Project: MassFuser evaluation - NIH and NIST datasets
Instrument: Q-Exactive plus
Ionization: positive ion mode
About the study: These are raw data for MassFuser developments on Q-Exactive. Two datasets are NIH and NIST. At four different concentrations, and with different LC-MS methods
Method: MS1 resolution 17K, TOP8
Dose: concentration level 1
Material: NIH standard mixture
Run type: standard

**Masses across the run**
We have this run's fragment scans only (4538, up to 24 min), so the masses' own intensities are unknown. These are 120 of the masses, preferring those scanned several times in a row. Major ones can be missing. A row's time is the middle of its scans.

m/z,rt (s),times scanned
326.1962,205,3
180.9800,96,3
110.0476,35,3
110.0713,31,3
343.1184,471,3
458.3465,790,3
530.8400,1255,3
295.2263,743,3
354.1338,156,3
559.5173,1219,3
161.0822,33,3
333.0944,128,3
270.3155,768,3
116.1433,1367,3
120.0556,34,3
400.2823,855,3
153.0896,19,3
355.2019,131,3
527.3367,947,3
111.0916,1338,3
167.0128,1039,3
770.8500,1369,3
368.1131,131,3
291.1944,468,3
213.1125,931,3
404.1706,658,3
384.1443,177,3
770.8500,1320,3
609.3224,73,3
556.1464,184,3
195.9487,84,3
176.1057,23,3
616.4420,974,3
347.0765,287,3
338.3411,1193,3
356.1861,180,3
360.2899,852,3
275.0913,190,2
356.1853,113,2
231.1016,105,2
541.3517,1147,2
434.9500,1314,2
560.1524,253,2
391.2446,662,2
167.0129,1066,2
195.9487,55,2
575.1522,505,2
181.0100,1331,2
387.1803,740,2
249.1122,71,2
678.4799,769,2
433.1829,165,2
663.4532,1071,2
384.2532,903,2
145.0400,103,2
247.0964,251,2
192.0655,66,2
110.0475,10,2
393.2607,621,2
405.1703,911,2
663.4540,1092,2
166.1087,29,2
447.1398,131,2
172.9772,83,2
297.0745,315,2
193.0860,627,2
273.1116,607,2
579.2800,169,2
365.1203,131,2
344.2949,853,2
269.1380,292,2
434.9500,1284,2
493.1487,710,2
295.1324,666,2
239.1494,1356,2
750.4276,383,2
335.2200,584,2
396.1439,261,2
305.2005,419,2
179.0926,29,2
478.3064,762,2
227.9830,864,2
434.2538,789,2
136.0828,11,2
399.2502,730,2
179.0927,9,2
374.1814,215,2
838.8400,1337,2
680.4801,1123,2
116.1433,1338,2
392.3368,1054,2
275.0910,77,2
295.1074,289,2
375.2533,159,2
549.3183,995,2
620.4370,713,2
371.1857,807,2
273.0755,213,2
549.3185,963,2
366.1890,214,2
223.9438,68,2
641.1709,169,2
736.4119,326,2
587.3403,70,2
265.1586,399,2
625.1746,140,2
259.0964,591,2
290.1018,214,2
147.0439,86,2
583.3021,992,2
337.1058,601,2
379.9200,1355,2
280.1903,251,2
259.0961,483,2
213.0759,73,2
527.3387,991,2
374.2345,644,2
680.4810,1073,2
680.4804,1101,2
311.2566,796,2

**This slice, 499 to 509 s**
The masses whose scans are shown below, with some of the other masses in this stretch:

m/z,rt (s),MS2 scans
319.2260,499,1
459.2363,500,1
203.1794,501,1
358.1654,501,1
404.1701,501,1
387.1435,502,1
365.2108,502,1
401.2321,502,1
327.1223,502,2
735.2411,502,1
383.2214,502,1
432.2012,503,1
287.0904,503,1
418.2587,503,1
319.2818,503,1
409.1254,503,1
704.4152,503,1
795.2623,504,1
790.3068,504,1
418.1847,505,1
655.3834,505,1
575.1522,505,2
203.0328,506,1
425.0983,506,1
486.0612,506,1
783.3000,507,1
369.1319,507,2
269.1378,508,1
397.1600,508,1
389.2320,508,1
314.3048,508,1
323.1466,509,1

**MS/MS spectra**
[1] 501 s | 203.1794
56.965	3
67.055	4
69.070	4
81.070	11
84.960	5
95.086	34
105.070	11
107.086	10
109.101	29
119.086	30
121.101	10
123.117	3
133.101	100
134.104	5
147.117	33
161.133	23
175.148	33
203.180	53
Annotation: Ion formula C15H23+; adduct and structure open.
Peaks: 81.070 C6H9+ (C9H14 lost); 95.086 C7H11+ (C8H12 lost); 105.070 C8H9+ (C7H14 lost); 107.086 C8H11+ (C7H12 lost); 109.101 C8H13+ (C7H10 lost); 119.086 C9H11+ (C6H12 lost); 121.101 C9H13+ (C6H10 lost); 133.101 C10H13+ (C5H10 lost); 147.117 C11H15+ (C4H8 lost); 161.133 C12H17+ (C3H6 lost); 175.148 C13H19+ (C2H4 lost); 203.180 precursor

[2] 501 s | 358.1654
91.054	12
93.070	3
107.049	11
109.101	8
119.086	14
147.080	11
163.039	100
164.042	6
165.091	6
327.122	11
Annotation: Ion formula probably C20H24NO5+.
Peaks: 91.054 C7H7+; 107.049 C7H7O+; 109.101 C8H13+; 119.086 C9H11+; 147.080 C10H11O+; 163.039 C9H7O3+ (C11H17NO2 lost); 165.091 C10H13O2+ (C10H11NO3 lost); 327.122 C19H19O5+ (CH5N lost)

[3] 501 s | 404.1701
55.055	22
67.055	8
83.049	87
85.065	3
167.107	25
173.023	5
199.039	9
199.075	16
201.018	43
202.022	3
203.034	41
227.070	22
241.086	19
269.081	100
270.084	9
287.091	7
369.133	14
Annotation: [3-hydroxy-3-methyl-1-(7-oxofuro[3,2-g]chromen-9-yl)oxybutan-2-yl] (Z)-2-methylbut-2-enoate, C21H22O7, [M+NH4]+, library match (level 2). SMILES CC=C(C)C(=O)OC(COc1c2occc2cc2ccc(=O)oc12)C(C)(C)O The isomer [3-hydroxy-2-methyl-4-(7-oxofuro[3,2-g]chromen-9-yl)oxybutan-2-yl] (Z)-2-methylbut-2-enoate (CC=C(C)C(=O)OC(C)(C)C(O)COc1c2occc2cc2ccc(=O)oc12) fits about as well.
Peaks: 55.055 C4H7+; 67.055 C5H7+; 83.049 C5H7O+; 85.065 C5H9O+; 167.107 C10H15O2+; 199.039 C12H7O3+; 199.075 C13H11O2+; 203.034 C11H7O4+; 227.070 C14H11O3+ (C7H15NO4 lost); 241.086 C15H13O3+ (C6H13NO4 lost); 269.081 C16H13O4+ (C5H13NO3 lost); 287.091 C16H15O5+ (C5H11NO2 lost); 369.133 C21H21O6+ (H2O + NH3 lost)

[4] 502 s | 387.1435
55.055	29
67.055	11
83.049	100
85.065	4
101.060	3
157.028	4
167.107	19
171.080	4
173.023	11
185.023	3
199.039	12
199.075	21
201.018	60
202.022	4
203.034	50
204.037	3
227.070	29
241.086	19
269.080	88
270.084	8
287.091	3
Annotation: Elutes with scan 3, and the two masses fit one molecule, C21H22O7, as [M+NH4]+ there and [M+H]+ here. From this scan alone: [M+H]+ of C21H22O7: CC=C(C)C(=O)OC(COc1c2occc2cc2ccc(=O)oc12)C(C)(C)O, or an isomer much like it.
Possible structures for C21H22O7 [M+H]+ (probability): CC=C(C)C(=O)OC(COc1c2occc2cc2ccc(=O)oc12)C(C)(C)O 0.27; Heraclenol 2'-O-senecioate, CC(C)=CC(=O)OC(COc1c2occc2cc2ccc(=O)oc12)C(C)(C)O 0.16; CC=C(C)C(=O)OC(C)(C)C(O)COc1c2occc2cc2ccc(=O)oc12 0.06; something else 0.51
Peaks: 55.055 C4H7+; 67.055 C5H7+; 83.049 C5H7O+; 85.065 C5H9O+; 167.107 C10H15O2+; 199.039 C12H7O3+ (C9H16O4 lost); 199.075 C13H11O2+ (C8H12O5 lost); 203.034 C11H7O4+ (C10H16O3 lost); 227.070 C14H11O3+ (C7H12O4 lost); 241.086 C15H13O3+ (C6H10O4 lost); 269.080 C16H13O4+ (C5H10O3 lost)

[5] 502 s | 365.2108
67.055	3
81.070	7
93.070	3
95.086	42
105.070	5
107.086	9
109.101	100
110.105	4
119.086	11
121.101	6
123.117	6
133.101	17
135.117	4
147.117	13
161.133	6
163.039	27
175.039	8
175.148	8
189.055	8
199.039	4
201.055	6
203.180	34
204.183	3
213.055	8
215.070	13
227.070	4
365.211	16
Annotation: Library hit: 7-[(6-hydroxy-5,5,8a-trimethyl-2-methylidene-3,4,4a,6,7,8-hexahydro-1H-naphthalen-1-yl)methoxy]chromen-2-one; C24H30O4; [M+H-H2O]+; C=C1CCC2C(C)(C)C(O)CCC2(C)C1COc1ccc2ccc(=O)oc2c1.
Peaks: 67.055 C5H7+; 81.070 C6H9+; 93.070 C7H9+; 95.086 C7H11+; 105.070 C8H9+; 107.086 C8H11+; 109.101 C8H13+; 119.086 C9H11+; 121.101 C9H13+; 123.117 C9H15+; 133.101 C10H13+; 135.117 C10H15+; 147.117 C11H15+; 161.133 C12H17+; 163.039 C9H7O3+ (*Oc1ccc2ccc(=O)oc2c1); 175.039 C10H7O3+ (*COc1ccc2ccc(=O)oc2c1); 175.148 C13H19+ (C11H10O3 lost); 189.055 C11H9O3+ (C13H20 lost); 199.039 C12H7O3+ (C12H22 lost); 201.055 C12H9O3+ (C12H20 lost); 203.180 C15H23+ (C9H6O3 lost); 213.055 C13H9O3+ (C11H20 lost); 215.070 C13H11O3+ (C11H18 lost); 227.070 C14H11O3+ (C10H18 lost); 365.211 precursor

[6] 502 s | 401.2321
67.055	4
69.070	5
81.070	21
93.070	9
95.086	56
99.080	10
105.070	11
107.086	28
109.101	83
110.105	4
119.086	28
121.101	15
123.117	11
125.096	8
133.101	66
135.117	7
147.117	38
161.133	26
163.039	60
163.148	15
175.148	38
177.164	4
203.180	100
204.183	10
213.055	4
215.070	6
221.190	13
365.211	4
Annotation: Neutral formula C24H32O5 ([M+H]+); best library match 7-[(2,6-dihydroxy-2,5,5,8a-tetramethyl-3,4,4a,6,7,8-hexahydro-1H-naphthalen-1-yl)methoxy]chromen-2-one, SMILES CC1(O)CCC2C(C)(C)C(O)CCC2(C)C1COc1ccc2ccc(=O)oc2c1.
Peaks: 69.070 C5H9+; 81.070 C6H9+; 93.070 C7H9+; 95.086 C7H11+; 105.070 C8H9+; 107.086 C8H11+; 109.101 C8H13+; 119.086 C9H11+; 121.101 C9H13+; 123.117 C9H15+; 125.096 C8H13O+; 133.101 C10H13+; 135.117 C10H15+; 147.117 C11H15+; 161.133 C12H17+; 163.039 C9H7O3+ (*Oc1ccc2ccc(=O)oc2c1); 163.148 C12H19+; 175.148 C13H19+; 177.164 C13H21+; 203.180 C15H23+ (C9H10O5 lost); 213.055 C13H9O3+ (C11H24O2 lost); 215.070 C13H11O3+ (C11H22O2 lost); 221.190 C15H25O+ (C9H8O4 lost); 365.211 C24H29O3+ (2 H2O lost)

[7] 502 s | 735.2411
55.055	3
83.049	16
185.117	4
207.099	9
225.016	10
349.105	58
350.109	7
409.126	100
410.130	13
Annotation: Ion formula C40H40NaO12+; adduct and structure open.
Peaks: 83.049 C5H7O+; 185.117 C10H17O3+; 207.099 C10H16NaO3+; 225.016 C11H6NaO4+; 349.105 C19H18NaO5+; 409.126 C21H22NaO7+

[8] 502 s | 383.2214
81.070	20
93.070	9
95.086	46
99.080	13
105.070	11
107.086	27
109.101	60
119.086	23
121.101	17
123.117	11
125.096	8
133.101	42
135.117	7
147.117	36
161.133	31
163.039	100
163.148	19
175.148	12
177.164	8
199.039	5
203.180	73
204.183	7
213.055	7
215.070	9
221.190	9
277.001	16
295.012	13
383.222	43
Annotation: Comes out with scan 5, and together they fit one molecule, C24H30O4, as [M+H-H2O]+ there and [M+H]+ here. [M+H]+ of 7-[(6-hydroxy-5,5,8a-trimethyl-2-methylidene-3,4,4a,6,7,8-hexahydro-1H-naphthalen-1-yl)methoxy]chromen-2-one (C24H30O4); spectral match. C=C1CCC2C(C)(C)C(O)CCC2(C)C1COc1ccc2ccc(=O)oc2c1 The isomer 7-[(6-hydroxy-2,5,5,8a-tetramethyl-1,4,4a,6,7,8-hexahydronaphthalen-1-yl)methoxy]chromen-2-one (CC1=CCC2C(C)(C)C(O)CCC2(C)C1COc1ccc2ccc(=O)oc2c1) fits about as well.
Peaks: 81.070 C6H9+; 93.070 C7H9+; 95.086 C7H11+; 105.070 C8H9+; 107.086 C8H11+; 109.101 C8H13+; 119.086 C9H11+; 121.101 C9H13+; 123.117 C9H15+; 133.101 C10H13+; 135.117 C10H15+; 147.117 C11H15+; 161.133 C12H17+; 163.039 C9H7O3+; 163.148 C12H19+; 175.148 C13H19+; 177.164 C13H21+; 199.039 C12H7O3+ (C12H24O lost); 203.180 C15H23+ (C9H8O4 lost); 213.055 C13H9O3+ (C11H22O lost); 215.070 C13H11O3+ (C11H20O lost); 383.222 precursor

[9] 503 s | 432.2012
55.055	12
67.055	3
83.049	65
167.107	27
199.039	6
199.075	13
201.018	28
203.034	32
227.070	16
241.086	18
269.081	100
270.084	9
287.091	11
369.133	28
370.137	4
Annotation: Likely formula C23H26O7 ([M+NH4]+, ion C23H30NO7+). Likely class: Coumarins and derivatives.
Possible structures for C23H26O7 [M+NH4]+ (probability): CC=C(C)C(=O)OC(COc1c2occc2cc2ccc(=O)oc12)C(C)(C)OCC (in silico) 0.17; something else 0.83
Peaks: 55.055 C4H7+; 83.049 C5H7O+; 167.107 C10H15O2+; 199.039 C12H7O3+; 199.075 C13H11O2+; 203.034 C11H7O4+; 227.070 C14H11O3+; 241.086 C15H13O3+ (C8H17NO4 lost); 269.081 C16H13O4+ (C7H17NO3 lost); 287.091 C16H15O5+ (C7H15NO2 lost); 369.133 C21H21O6+

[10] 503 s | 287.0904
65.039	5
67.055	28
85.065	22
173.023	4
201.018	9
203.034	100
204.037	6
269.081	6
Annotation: Ion formula C16H15O5+; adduct and structure open. May be an in-source fragment.
Peaks: 65.039 C5H5+; 67.055 C5H7+; 85.065 C5H9O+; 203.034 C11H7O4+ (C5H8O lost); 269.081 C16H13O4+ (H2O lost)

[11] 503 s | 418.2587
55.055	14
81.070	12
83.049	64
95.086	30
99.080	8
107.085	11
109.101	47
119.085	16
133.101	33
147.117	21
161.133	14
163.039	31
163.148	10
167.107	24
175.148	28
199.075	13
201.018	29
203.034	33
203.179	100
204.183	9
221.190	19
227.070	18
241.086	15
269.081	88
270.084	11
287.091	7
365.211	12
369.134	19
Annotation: Elutes with scan 6, and the two masses fit one molecule, C24H32O5, as [M+H]+ there and [M+NH4]+ here. Without that clue: [M+NH4]+ of C24H32O5; a weak lead is CC1(O)CCC2C(C)(C)C(O)CCC2(C)C1COc1ccc2ccc(=O)oc2c1 or something close to it.
Peaks: 55.055 C4H7+; 81.070 C6H9+; 83.049 C5H7O+; 95.086 C7H11+; 99.080 C6H11O+; 107.085 C8H11+; 109.101 C8H13+; 119.085 C9H11+; 133.101 C10H13+; 147.117 C11H15+; 161.133 C12H17+; 163.039 C9H7O3+; 163.148 C12H19+; 167.107 C10H15O2+; 175.148 C13H19+; 199.075 C13H11O2+; 203.034 C11H7O4+; 203.179 C15H23+; 221.190 C15H25O+ (C9H11NO4 lost); 227.070 C14H11O3+; 365.211 C24H29O3+ (2 H2O + NH3 lost)

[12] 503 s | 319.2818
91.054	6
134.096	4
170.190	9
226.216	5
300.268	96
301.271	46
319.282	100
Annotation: Ion formula probably C21H36NO+. What was isolated is the M+1 isotope of that ion.

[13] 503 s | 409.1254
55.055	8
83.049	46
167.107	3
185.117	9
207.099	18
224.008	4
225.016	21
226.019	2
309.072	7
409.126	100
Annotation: Comes out with scan 3, and together they fit one molecule, C21H22O7, as [M+NH4]+ there and [M+Na]+ here. So this ion is probably C21H22NaO7+.
Peaks: 55.055 C4H7+; 83.049 C5H7O+; 167.107 C10H15O2+; 185.117 C10H17O3+; 207.099 C10H16NaO3+; 225.016 C11H6NaO4+ (C10H16O3 lost); 309.072 C16H14NaO5+ (C5H8O2 lost); 409.126 precursor

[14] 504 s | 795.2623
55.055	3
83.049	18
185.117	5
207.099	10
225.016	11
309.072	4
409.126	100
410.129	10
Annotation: Comes out with scan 3, and the two masses fit one molecule, C21H22O7, as [M+NH4]+ there and [2M+Na]+ here. That would make the ion C42H44NaO14+.
Peaks: 83.049 C5H7O+; 185.117 C10H17O3+; 207.099 C10H16NaO3+; 225.016 C11H6NaO4+; 409.126 C21H22NaO7+

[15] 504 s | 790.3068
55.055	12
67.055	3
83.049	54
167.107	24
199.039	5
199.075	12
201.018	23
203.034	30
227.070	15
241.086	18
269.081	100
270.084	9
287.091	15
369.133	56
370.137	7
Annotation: Elutes with scan 3, and together they fit one molecule, C21H22O7, as [M+NH4]+ there and [2M+NH4]+ here. So this ion is probably C42H48NO14+.
Peaks: 55.055 C4H7+; 83.049 C5H7O+; 167.107 C10H15O2+; 199.039 C12H7O3+; 199.075 C13H11O2+; 203.034 C11H7O4+; 227.070 C14H11O3+; 241.086 C15H13O3+; 269.081 C16H13O4+; 287.091 C16H15O5+; 369.133 C21H21O6+

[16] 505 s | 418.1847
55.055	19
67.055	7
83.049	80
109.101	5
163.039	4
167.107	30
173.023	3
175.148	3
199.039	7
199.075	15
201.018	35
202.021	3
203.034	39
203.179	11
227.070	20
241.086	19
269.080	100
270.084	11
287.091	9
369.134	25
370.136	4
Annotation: Likely formula C22H24O7 ([M+NH4]+, ion C22H28NO7+). Likely class: Coumarins and derivatives.
Possible structures for C22H24O7 [M+NH4]+ (probability): CC=C(C)C(=O)OC(COc1c2occc2cc2ccc(=O)oc12)C(C)(C)OC (in silico) 0.17; something else 0.83
Peaks: 55.055 C4H7+; 67.055 C5H7+; 83.049 C5H7O+; 109.101 C8H13+; 167.107 C10H15O2+; 199.039 C12H7O3+; 199.075 C13H11O2+; 203.034 C11H7O4+; 203.179 C15H23+; 227.070 C14H11O3+ (C8H17NO4 lost); 241.086 C15H13O3+ (C7H15NO4 lost); 269.080 C16H13O4+ (C6H15NO3 lost); 287.091 C16H15O5+ (C6H13NO2 lost); 369.134 C21H21O6+

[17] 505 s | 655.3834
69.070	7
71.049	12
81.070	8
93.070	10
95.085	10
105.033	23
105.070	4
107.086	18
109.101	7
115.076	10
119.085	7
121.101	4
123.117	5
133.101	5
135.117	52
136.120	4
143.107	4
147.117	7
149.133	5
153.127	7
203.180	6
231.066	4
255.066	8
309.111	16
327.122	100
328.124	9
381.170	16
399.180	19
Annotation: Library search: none. Ranked ion formulas (unconfirmed): C38H55O9+, score 0.67. If right, neutral C38H54O9, [M+H]+. If C38H55O9+: assigned product ions: 399.180 C23H27O6+, 381.170 C23H25O5+, 327.122 C19H19O5+, 309.111 C19H17O4+, 255.066 C15H11O4+, 231.066 C13H11O4+, 203.180 C15H23+, 153.127 C10H17O+, 149.133 C11H17+, 147.117 C11H15+, 143.107 C8H15O2+, 135.117 C10H15+, 133.101 C10H13+, 123.117 C9H15+, 121.101 C9H13+, 119.085 C9H11+, 115.076 C6H11O2+, 109.101 C8H13+, 107.086 C8H11+, 105.070 C8H9+, 105.033 C7H5O+, 95.085 C7H11+, 93.070 C7H9+, 81.070 C6H9+, 71.049 C4H7O+, 69.070 C5H9+.

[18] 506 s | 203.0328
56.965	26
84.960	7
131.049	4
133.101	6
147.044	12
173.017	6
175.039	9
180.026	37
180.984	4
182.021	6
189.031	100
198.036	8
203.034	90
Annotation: Ion formula probably C11H7O4+. This spectrum alone may not be enough to confirm it. Some main peaks are unassigned, so the spectrum may be mixed.

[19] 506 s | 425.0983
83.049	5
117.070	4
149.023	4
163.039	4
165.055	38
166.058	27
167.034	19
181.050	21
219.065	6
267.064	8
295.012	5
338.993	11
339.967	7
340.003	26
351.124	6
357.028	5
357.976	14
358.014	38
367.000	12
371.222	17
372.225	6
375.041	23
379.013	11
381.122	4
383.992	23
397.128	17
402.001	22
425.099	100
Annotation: Elutes with scan 3, and the two masses fit one molecule, C21H22O7, as [M+NH4]+ there and [M+K]+ here. Without that clue: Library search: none. No formula scored well. Low-mass fragments fit 117.070 C9H9+, 83.049 C5H7O+.

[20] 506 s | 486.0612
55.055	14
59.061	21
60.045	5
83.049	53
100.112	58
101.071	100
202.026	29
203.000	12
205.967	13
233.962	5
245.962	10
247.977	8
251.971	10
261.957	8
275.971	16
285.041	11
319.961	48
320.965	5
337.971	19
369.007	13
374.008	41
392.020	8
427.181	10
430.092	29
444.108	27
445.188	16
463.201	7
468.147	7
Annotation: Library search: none. No formula scored well. Low-mass fragments fit 101.071 C4H9N2O+, 100.112 C6H14N+, 83.049 C5H7O+, 59.061 C2H7N2+, 55.055 C4H7+.

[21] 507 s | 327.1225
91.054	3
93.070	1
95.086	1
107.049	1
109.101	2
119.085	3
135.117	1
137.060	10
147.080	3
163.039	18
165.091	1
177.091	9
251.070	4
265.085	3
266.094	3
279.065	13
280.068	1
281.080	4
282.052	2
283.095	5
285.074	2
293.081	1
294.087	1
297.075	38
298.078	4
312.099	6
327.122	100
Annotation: Ion formula C19H19O5+; adduct and structure open.
Peaks: 91.054 C7H7+; 109.101 C8H13+; 119.085 C9H11+; 137.060 C8H9O2+ (C11H10O3 lost); 147.080 C10H11O+ (C9H8O4 lost); 163.039 C9H7O3+ (C10H12O2 lost); 177.091 C11H13O2+ (C8H6O3 lost); 251.070 C16H11O3+ (C3H8O2 lost); 265.085 C17H13O3+ (C2H6O2 lost); 279.065 C17H11O4+; 281.080 C17H13O4+ (C2H6O lost); 283.095 C17H15O4+ (C2H4O lost); 297.075 C17H13O5+ (C2H6 lost); 312.099 C18H16O5+•; 327.122 precursor

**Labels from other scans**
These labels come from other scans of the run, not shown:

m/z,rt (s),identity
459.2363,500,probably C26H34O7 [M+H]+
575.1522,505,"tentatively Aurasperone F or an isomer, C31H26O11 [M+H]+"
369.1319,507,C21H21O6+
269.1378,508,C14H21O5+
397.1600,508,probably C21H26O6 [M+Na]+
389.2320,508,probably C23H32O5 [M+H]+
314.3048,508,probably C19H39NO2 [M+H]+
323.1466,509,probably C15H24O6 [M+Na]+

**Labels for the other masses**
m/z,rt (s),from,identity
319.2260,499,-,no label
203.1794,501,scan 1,C15H23+
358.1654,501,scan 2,tentatively C20H24NO5+
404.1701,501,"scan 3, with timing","putatively [3-hydroxy-3-methyl-1-(7-oxofuro[3,2-g]chromen-9-yl)oxybutan-2-yl] (Z)-2-methylbut-2-enoate or an isomer, C21H22O7 [M+NH4]+, though it may just be [M+NH4]+ of the molecule that gives 387.1435 (C21H22O7)"
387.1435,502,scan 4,"CC=C(C)C(=O)OC(COc1c2occc2cc2ccc(=O)oc12)C(C)(C)O or an isomer, C21H22O7 [M+H]+"
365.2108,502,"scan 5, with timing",probably [M+H-H2O]+ of the molecule that gives 383.2214 (C24H30O4)
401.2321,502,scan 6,"putatively 7-[(2,6-dihydroxy-2,5,5,8a-tetramethyl-3,4,4a,6,7,8-hexahydro-1H-naphthalen-1-yl)methoxy]chromen-2-one, C24H32O5 [M+H]+"
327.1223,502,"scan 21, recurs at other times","C19H19O5+ (perhaps background, or a peak's tail)"
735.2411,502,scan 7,C40H40NaO12+
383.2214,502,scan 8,"putatively 7-[(6-hydroxy-5,5,8a-trimethyl-2-methylidene-3,4,4a,6,7,8-hexahydro-1H-naphthalen-1-yl)methoxy]chromen-2-one or an isomer, C24H30O4 [M+H]+"
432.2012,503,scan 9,probably C23H26O7 [M+NH4]+
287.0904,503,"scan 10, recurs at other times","C16H15O5+ (perhaps background, or a peak's tail)"
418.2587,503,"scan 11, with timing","tentatively CC1(O)CCC2C(C)(C)C(O)CCC2(C)C1COc1ccc2ccc(=O)oc2c1 or an isomer, C24H32O5 [M+NH4]+, though it may just be [M+NH4]+ of the molecule that gives 401.2321 (C24H32O5)"
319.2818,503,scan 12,perhaps an isotope peak of C21H36NO+
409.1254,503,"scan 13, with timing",probably [M+Na]+ of the molecule that gives 387.1435 (C21H22O7)
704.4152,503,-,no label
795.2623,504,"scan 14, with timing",probably [2M+Na]+ of the molecule that gives 387.1435 (C21H22O7)
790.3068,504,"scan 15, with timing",probably [2M+NH4]+ of the molecule that gives 387.1435 (C21H22O7)
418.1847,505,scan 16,probably C22H24O7 [M+NH4]+
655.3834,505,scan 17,no label
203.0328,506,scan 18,tentatively C11H7O4+ (the spectrum may be mixed)
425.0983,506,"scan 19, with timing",probably [M+K]+ of the molecule that gives 387.1435 (C21H22O7)
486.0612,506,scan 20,no label
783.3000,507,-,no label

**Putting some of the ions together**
- At 502 s, 5 masses probably come from one molecule, CC=C(C)C(=O)OC(COc1c2occc2cc2ccc(=O)oc12)C(C)(C)O or an isomer (C21H22O7): 387.1435 [M+H]+, 409.1254 [M+Na]+, 425.0983 [M+K]+, 795.2623 [2M+Na]+ and 790.3068 [2M+NH4]+.
- At 502 s, 2 masses probably come from one molecule, putatively 7-[(6-hydroxy-5,5,8a-trimethyl-2-methylidene-3,4,4a,6,7,8-hexahydro-1H-naphthalen-1-yl)methoxy]chromen-2-one or an isomer (C24H30O4): 383.2214 [M+H]+ and 365.2108 [M+H-H2O]+.